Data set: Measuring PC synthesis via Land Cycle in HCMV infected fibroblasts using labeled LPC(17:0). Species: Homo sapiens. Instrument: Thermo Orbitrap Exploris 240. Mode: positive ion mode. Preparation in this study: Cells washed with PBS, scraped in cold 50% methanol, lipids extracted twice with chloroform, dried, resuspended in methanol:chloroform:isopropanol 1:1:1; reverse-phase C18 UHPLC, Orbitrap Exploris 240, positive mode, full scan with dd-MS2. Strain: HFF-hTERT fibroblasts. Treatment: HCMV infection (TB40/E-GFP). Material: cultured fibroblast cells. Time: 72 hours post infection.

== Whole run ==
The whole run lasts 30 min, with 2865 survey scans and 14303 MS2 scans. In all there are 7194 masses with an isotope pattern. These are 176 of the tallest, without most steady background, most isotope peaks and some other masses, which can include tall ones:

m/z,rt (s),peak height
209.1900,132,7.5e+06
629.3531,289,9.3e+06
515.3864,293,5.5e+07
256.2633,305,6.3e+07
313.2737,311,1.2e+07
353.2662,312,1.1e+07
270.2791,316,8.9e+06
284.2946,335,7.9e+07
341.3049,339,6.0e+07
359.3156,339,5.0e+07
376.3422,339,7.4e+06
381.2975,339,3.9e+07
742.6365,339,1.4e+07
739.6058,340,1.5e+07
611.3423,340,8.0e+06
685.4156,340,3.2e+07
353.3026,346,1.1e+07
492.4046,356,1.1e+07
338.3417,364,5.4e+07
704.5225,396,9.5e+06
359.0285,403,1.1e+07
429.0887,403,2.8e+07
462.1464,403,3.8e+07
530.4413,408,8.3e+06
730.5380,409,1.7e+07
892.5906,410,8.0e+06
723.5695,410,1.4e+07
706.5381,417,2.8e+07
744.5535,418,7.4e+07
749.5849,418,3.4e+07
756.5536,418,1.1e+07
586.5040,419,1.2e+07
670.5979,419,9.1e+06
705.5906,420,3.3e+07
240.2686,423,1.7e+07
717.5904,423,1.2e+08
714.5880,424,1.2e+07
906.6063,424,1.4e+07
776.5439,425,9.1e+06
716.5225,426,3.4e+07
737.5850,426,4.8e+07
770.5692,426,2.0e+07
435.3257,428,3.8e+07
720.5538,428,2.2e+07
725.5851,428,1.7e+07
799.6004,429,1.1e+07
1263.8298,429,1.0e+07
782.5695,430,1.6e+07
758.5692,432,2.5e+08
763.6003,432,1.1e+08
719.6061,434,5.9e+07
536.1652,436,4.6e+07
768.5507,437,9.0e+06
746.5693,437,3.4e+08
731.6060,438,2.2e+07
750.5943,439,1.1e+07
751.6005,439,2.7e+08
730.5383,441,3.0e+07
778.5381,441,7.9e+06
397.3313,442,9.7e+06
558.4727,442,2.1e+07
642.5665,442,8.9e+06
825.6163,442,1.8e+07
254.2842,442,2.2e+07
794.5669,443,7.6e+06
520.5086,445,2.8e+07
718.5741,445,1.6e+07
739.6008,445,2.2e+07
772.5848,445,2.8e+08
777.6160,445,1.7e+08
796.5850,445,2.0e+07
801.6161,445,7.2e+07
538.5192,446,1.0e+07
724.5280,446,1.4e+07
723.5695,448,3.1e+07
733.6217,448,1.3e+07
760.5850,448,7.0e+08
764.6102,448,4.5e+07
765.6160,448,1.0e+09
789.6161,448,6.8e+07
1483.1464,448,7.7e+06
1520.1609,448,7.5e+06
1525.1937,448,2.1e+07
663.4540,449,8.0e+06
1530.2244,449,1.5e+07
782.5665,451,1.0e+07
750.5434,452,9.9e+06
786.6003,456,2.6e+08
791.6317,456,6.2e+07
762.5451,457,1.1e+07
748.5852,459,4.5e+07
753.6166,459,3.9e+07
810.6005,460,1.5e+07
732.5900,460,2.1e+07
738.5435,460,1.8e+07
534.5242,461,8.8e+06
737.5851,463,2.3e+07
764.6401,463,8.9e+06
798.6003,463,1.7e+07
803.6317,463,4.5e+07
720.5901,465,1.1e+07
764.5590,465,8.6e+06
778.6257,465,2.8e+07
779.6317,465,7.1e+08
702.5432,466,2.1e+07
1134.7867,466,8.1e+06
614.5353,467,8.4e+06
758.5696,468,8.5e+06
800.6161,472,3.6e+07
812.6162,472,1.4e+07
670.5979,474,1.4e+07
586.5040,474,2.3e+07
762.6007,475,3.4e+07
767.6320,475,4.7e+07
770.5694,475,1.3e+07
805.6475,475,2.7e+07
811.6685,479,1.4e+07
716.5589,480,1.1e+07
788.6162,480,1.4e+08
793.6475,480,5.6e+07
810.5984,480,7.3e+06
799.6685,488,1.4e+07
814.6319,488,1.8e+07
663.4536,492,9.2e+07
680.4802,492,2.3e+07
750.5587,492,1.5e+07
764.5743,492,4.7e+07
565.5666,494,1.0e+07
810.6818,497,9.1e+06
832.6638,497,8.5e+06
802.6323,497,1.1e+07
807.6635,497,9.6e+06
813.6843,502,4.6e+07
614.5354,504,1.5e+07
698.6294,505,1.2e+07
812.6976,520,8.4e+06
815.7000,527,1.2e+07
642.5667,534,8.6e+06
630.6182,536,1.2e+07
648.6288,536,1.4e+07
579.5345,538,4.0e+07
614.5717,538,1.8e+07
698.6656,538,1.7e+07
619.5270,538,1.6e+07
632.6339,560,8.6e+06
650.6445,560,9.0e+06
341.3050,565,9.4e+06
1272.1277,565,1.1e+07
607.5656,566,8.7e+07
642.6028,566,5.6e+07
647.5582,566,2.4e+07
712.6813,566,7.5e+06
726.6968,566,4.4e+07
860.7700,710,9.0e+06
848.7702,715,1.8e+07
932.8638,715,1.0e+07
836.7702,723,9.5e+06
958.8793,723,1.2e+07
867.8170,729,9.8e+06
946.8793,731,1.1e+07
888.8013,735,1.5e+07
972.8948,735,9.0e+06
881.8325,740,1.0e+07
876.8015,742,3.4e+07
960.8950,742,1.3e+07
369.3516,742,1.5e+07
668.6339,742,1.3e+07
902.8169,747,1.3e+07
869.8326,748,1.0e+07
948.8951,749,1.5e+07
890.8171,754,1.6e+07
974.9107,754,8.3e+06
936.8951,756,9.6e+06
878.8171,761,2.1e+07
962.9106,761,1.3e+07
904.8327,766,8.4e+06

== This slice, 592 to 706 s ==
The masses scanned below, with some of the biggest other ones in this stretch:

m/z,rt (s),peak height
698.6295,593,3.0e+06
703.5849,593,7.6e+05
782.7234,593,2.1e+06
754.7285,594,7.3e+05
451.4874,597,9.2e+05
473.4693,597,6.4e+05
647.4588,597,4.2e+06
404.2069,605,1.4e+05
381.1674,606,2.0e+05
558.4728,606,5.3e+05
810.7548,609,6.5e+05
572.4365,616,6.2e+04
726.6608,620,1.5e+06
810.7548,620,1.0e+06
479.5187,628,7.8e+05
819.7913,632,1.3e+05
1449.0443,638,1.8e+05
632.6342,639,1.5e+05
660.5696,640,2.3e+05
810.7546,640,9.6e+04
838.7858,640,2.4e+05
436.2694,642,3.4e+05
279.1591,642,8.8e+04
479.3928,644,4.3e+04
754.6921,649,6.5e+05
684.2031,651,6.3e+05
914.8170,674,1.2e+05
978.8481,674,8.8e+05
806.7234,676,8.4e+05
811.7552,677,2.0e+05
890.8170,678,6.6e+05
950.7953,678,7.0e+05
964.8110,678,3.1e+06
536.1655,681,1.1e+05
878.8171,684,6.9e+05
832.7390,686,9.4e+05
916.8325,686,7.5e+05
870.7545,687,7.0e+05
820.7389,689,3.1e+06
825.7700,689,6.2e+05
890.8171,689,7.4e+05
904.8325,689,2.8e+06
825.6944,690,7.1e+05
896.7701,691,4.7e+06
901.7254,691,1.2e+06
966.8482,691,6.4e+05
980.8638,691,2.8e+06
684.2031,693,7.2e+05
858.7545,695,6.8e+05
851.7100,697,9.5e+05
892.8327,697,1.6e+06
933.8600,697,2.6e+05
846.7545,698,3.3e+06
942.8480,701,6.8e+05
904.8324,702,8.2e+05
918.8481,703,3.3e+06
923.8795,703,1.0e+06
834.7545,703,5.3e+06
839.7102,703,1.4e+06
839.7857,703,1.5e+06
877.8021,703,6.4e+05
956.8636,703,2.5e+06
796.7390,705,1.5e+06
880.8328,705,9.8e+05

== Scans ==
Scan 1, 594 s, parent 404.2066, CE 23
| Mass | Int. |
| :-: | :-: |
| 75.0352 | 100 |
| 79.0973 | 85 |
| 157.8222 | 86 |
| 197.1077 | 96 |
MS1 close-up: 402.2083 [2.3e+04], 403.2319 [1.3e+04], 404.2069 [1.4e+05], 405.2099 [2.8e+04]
Tentative composition C22H30NO6+. This scan alone may not settle the call. Some main peaks are unassigned, so the spectrum may be mixed.

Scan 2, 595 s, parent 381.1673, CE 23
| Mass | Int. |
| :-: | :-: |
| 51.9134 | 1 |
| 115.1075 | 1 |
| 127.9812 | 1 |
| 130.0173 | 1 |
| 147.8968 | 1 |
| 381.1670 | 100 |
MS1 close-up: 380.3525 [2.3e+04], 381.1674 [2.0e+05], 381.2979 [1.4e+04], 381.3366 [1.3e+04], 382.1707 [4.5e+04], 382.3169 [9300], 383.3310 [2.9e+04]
Tentative composition C21H26NaO5+. Another ion of the same compound would help confirm this.

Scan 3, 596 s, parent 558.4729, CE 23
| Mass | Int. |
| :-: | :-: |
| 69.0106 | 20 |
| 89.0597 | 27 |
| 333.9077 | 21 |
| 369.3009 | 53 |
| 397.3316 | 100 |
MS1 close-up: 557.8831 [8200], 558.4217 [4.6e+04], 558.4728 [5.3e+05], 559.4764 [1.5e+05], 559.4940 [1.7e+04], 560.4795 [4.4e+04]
Tentative composition C32H64NO6+.
Annotated peaks:
397.3316: C24H45O4+
369.3009: C22H41O4+

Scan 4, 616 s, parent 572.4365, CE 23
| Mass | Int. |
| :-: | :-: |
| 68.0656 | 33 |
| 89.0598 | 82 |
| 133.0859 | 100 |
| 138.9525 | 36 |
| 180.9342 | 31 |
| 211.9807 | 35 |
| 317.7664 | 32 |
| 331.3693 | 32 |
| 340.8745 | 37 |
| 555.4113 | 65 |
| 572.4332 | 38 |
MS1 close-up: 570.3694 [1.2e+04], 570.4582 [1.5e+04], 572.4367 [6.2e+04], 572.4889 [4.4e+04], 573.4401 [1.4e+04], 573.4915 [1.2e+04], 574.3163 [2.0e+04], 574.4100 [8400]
Tentatively CCCCCCCCCCOCCOCCOCCOCCOCCOCCOCCOCCOCCO or a related isomer (C28H58O10, [M+NH4]+). Confidence 0.50. Likely class: Organooxygen compounds. This scan alone may not settle the call.
Annotated peaks:
572.4332: precursor
555.4113: C28H59O10+
133.0859: C6H13O3+
89.0598: C4H9O2+

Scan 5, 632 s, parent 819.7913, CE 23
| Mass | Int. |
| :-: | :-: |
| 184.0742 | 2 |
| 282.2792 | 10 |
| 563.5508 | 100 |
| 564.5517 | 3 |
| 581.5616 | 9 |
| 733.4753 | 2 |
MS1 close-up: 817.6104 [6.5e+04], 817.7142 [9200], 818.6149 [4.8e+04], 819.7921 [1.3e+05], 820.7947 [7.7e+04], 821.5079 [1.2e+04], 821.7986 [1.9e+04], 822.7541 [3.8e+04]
Tentative composition C52H103N2O4+. Confidence 0.79.
Annotated peaks:
581.5616: C36H73N2O3+
563.5508: C36H71N2O2+
282.2792: C18H36NO+

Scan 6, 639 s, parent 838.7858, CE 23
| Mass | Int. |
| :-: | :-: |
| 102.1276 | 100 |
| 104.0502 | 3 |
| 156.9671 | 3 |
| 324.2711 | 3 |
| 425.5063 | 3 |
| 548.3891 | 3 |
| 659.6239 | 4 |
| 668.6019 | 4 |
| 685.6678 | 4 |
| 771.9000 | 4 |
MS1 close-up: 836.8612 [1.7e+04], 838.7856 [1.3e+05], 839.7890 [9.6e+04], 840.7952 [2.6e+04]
Tentative composition C52H104NO6+. Confidence 0.89.

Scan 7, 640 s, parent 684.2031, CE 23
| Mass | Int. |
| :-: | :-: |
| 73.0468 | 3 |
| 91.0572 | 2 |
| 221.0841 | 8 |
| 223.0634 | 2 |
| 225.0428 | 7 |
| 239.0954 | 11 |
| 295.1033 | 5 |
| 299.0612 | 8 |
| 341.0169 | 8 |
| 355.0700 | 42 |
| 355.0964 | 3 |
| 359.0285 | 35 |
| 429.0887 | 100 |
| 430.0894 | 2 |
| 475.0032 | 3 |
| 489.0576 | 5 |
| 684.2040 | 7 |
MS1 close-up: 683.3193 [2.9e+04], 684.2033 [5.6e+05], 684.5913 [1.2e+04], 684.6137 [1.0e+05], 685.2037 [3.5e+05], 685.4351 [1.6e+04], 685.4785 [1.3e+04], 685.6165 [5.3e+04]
Reads as siloxane background ion. Confidence 0.95.

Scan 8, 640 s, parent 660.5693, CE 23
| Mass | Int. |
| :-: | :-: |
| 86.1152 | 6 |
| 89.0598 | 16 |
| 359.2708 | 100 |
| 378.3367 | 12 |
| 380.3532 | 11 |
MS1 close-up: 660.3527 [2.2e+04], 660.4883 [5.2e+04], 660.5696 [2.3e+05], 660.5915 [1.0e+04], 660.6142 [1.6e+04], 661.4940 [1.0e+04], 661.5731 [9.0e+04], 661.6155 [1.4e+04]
Candidate ion formulas, none certain: C38H79NO5P+ 0.28. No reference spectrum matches.

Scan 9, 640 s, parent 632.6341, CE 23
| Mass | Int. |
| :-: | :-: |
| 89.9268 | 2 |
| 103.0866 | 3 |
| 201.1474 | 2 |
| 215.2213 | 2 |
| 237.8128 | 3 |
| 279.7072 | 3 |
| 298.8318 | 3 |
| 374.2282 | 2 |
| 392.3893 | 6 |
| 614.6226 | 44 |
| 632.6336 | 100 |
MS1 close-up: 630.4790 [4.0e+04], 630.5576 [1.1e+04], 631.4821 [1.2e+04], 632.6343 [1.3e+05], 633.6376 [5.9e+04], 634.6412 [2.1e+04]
Tentative composition C42H82NO2+. Confidence 0.68.
Annotated peaks:
632.6336: precursor
614.6226: C42H80NO+
392.3893: C26H50NO+

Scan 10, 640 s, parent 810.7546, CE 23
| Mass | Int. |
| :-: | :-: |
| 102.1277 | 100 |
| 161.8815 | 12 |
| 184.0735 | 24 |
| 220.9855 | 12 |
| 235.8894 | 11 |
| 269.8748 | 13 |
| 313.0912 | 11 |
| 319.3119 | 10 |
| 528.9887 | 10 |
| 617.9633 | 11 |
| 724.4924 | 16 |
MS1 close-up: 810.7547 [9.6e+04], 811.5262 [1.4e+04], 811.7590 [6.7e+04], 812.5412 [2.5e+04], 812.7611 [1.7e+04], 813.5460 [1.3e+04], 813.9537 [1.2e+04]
Tentative composition C50H100NO6+. Confidence 0.78.
Annotated peaks:
102.1277: C6H16N+

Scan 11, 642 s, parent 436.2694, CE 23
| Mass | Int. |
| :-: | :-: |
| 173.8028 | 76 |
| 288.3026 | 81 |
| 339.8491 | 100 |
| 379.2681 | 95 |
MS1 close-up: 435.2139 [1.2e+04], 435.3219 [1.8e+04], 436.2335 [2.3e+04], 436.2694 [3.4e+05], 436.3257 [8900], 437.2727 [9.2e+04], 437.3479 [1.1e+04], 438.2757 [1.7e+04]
Tentative composition C24H38NO6+. This scan alone may not settle the call. Some main peaks are unassigned, so the spectrum may be mixed.

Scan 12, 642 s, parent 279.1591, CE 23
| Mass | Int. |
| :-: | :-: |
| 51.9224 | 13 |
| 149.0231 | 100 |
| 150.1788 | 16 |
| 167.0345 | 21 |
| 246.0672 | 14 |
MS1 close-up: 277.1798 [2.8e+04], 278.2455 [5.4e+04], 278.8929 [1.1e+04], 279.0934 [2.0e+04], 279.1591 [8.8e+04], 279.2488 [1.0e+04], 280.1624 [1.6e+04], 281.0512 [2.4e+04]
Likely formula C16H22O4 ([M+H]+, ion C16H23O4+). Confidence 0.86. Likely class: Benzene and substituted derivatives.
Annotated peaks:
167.0345: C8H7O4+
149.0231: C8H5O3+

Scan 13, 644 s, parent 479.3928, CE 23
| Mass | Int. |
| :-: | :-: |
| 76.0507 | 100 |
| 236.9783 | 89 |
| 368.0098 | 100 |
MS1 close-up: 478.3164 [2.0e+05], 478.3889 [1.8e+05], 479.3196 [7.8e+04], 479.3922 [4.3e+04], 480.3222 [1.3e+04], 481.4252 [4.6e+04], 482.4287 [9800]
Tentative composition C29H52NO4+. What was isolated is the M+1 isotope of that ion. The spectrum may be mixed.

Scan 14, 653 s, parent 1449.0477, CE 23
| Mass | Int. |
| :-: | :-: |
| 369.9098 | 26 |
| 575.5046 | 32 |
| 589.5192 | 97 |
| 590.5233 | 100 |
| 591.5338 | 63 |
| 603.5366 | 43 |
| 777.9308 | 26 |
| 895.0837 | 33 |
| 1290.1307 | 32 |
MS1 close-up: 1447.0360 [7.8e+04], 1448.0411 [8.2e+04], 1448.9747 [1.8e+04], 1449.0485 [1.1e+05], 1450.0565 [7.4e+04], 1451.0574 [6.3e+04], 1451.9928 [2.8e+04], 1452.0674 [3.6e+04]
Tentative composition C79H150NO17P2+. What was isolated is the M+2 isotope of that ion.

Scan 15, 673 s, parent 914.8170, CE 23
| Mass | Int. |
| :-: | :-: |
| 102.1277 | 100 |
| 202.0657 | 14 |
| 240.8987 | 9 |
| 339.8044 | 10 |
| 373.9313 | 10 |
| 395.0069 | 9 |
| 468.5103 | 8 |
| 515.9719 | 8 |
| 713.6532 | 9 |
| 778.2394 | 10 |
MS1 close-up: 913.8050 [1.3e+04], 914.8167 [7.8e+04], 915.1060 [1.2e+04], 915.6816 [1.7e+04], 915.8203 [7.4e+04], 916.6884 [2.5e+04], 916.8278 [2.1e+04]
Ion formula C58H108NO6+; adduct and structure open. Confidence 0.91. Likely class: Glycerolipids.
Annotated peaks:
202.0657: C15H8N+

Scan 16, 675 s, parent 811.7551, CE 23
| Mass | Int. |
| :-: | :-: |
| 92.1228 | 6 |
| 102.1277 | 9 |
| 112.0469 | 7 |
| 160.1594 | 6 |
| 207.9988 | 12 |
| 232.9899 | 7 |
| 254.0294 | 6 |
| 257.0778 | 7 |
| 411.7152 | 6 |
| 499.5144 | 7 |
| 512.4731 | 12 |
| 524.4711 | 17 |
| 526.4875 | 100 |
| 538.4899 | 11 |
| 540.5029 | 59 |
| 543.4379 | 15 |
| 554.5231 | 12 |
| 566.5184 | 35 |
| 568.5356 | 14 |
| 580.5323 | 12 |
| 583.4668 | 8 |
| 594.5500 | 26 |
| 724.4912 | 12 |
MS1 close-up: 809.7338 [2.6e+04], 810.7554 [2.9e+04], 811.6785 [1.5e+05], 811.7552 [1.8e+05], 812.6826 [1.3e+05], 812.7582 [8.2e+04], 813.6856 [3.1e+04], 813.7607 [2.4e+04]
Tentative composition C50H100NO6+. What was isolated is the M+1 isotope of that ion.

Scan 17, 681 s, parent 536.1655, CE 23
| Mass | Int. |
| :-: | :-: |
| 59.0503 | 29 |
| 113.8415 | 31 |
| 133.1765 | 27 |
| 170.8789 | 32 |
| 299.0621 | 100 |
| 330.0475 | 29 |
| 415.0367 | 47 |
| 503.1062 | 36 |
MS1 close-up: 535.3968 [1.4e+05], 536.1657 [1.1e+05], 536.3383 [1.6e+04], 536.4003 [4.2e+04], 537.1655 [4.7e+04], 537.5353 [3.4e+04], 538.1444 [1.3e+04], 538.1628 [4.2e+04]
Reads as siloxane background ion. This scan alone may not settle the call. Confidence 0.93.

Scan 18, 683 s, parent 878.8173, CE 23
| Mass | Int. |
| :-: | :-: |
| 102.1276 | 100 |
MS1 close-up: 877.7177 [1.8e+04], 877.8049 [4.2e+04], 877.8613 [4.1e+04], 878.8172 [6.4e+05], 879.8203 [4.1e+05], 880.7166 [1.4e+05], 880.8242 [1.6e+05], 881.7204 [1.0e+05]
Ion formula C55H108NO6+; adduct and structure open. Confidence 0.94.

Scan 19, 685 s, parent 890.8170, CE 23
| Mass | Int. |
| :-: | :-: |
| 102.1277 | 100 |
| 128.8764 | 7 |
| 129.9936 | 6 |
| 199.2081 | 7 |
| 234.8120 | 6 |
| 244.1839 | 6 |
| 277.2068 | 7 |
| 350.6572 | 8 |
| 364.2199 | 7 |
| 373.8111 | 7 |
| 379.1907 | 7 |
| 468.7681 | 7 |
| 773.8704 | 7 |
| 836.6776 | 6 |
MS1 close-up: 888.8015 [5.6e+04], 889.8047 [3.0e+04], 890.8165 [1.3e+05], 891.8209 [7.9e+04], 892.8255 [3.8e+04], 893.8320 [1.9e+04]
Ion formula C56H108NO6+; adduct and structure open. Confidence 0.92.

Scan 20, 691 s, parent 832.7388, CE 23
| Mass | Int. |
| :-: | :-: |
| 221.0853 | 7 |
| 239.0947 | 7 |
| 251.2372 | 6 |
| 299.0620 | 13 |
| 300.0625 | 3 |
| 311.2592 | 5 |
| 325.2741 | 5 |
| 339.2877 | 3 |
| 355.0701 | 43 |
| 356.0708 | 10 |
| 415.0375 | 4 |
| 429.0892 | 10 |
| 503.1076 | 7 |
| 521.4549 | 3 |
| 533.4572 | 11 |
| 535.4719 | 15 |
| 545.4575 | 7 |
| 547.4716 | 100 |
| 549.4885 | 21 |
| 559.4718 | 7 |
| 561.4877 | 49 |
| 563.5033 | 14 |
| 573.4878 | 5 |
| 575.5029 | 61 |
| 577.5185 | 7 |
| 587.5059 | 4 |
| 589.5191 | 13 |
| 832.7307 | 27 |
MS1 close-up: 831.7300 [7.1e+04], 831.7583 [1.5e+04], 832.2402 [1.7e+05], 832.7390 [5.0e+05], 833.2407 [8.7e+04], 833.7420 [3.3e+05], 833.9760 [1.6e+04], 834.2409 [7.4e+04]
Lipid: TG 49:3 (C52H94O6, [M+NH4]+).
Annotated peaks:
832.7307: precursor
589.5191: C38H69O4+
577.5185: C37H69O4+
575.5029: C37H67O4+
573.4878: C37H65O4+
563.5033: C36H67O4+
561.4877: C36H65O4+
559.4718: C36H63O4+
549.4885: C35H65O4+
547.4716: C35H63O4+
545.4575: C35H61O4+
535.4719: C34H63O4+
533.4572: C34H61O4+
325.2741: C20H37O3+
251.2372: C17H31O+

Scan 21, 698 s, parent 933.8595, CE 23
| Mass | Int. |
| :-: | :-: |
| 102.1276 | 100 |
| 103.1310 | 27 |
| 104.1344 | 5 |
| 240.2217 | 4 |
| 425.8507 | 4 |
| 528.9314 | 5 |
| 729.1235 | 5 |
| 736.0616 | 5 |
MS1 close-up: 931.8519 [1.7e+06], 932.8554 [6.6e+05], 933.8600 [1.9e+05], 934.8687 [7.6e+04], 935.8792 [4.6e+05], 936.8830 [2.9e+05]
Ion formula C58H113N2O6+; adduct and structure open. Another ion of the same compound would help confirm this. Confidence 0.91.
Annotated peaks:
102.1276: C6H16N+

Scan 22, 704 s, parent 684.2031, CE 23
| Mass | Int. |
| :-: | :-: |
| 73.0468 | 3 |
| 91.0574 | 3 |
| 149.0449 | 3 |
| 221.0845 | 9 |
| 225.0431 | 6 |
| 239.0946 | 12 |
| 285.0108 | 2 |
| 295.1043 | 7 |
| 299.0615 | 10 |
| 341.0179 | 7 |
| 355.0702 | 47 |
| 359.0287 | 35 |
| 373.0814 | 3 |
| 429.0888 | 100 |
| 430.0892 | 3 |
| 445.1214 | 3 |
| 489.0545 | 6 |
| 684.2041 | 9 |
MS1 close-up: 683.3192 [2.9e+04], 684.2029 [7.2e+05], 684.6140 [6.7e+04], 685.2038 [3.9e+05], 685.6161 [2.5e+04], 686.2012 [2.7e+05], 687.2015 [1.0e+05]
Reads as siloxane background ion. Confidence 0.95.

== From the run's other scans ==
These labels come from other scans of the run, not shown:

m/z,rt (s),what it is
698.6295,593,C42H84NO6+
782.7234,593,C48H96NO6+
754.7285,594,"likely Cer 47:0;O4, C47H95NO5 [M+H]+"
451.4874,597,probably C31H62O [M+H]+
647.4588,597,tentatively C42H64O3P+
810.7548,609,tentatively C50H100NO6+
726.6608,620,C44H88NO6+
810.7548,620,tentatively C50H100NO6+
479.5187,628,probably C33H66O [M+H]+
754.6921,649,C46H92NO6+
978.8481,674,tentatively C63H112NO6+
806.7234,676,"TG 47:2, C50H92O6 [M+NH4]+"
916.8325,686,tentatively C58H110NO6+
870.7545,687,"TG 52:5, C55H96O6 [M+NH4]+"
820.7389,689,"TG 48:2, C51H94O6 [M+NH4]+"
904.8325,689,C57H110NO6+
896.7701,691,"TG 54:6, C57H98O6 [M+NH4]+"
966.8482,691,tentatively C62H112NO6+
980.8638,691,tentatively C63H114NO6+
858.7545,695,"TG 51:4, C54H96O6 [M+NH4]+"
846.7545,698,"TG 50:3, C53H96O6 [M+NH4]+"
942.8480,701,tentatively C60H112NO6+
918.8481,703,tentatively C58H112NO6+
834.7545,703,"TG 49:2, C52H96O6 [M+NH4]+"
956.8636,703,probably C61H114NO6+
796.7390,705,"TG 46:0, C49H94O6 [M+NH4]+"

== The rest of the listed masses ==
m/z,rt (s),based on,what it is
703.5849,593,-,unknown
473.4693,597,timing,probably [M+Na]+ of the molecule that gives 451.4874 (C31H62O)
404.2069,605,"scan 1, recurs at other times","tentatively C22H30NO6+ (the spectrum may be mixed) (perhaps background, or a peak's tail)"
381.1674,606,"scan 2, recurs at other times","tentatively C21H26NaO5+ (perhaps background, or a peak's tail)"
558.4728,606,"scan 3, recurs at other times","tentatively C32H64NO6+ (perhaps background, or a peak's tail)"
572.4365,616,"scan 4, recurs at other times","tentatively CCCCCCCCCCOCCOCCOCCOCCOCCOCCOCCOCCOCCO or an isomer, C28H58O10 [M+NH4]+, usually a lab contaminant (perhaps background, or a peak's tail)"
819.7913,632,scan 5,tentatively C52H103N2O4+
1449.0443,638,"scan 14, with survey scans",probably an isotope peak of 1447.0366
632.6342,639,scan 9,tentatively C42H82NO2+
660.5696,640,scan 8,unknown
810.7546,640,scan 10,tentatively C50H100NO6+
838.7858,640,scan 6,tentatively C52H104NO6+
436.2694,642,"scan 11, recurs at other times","tentatively C24H38NO6+ (the spectrum may be mixed) (perhaps background, or a peak's tail)"
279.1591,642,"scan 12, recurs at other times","probably C16H22O4 [M+H]+ (perhaps background, or a peak's tail)"
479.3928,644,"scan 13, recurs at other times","perhaps an isotope peak of C29H52NO4+ (perhaps background, or a peak's tail)"
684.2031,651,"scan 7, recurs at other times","probably a siloxane background ion (perhaps background, or a peak's tail)"
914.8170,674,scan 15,C58H108NO6+
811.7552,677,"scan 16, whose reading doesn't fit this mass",unknown
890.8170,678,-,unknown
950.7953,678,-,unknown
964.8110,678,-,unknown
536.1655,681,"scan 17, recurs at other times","probably a siloxane background ion (perhaps background, or a peak's tail)"
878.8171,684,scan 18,C55H108NO6+
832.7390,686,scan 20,"TG 49:3, C52H94O6 [M+NH4]+"
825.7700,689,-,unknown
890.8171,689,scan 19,C56H108NO6+
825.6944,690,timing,probably [M+Na]+ of the molecule that gives 820.7389 (TG 48:2)
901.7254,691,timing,probably [M+Na]+ of the molecule that gives 896.7701 (TG 54:6)
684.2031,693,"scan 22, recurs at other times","probably a siloxane background ion (perhaps background, or a peak's tail)"
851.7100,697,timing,probably [M+Na]+ of the molecule that gives 846.7545 (TG 50:3)
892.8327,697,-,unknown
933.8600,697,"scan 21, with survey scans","probably an isotope peak of 930.8481, and not the ion that its scan alone suggests"
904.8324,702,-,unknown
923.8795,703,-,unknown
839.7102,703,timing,probably [M+Na]+ of the molecule that gives 834.7545 (TG 49:2)
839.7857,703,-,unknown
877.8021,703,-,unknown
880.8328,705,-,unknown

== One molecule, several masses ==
- At 597 s, 2 masses probably come from one molecule, C31H62O: 451.4874 [M+H]+ and 473.4693 [M+Na]+.
- At 689 s, 2 masses probably come from one molecule, TG 48:2 (C51H94O6): 820.7389 [M+NH4]+ and 825.6944 [M+Na]+.
- At 691 s, 2 masses probably come from one molecule, TG 54:6 (C57H98O6): 896.7701 [M+NH4]+ and 901.7254 [M+Na]+.
- At 698 s, 2 masses probably come from one molecule, TG 50:3 (C53H96O6): 846.7545 [M+NH4]+ and 851.7100 [M+Na]+.
- At 703 s, 2 masses probably come from one molecule, TG 49:2 (C52H96O6): 834.7545 [M+NH4]+ and 839.7102 [M+Na]+.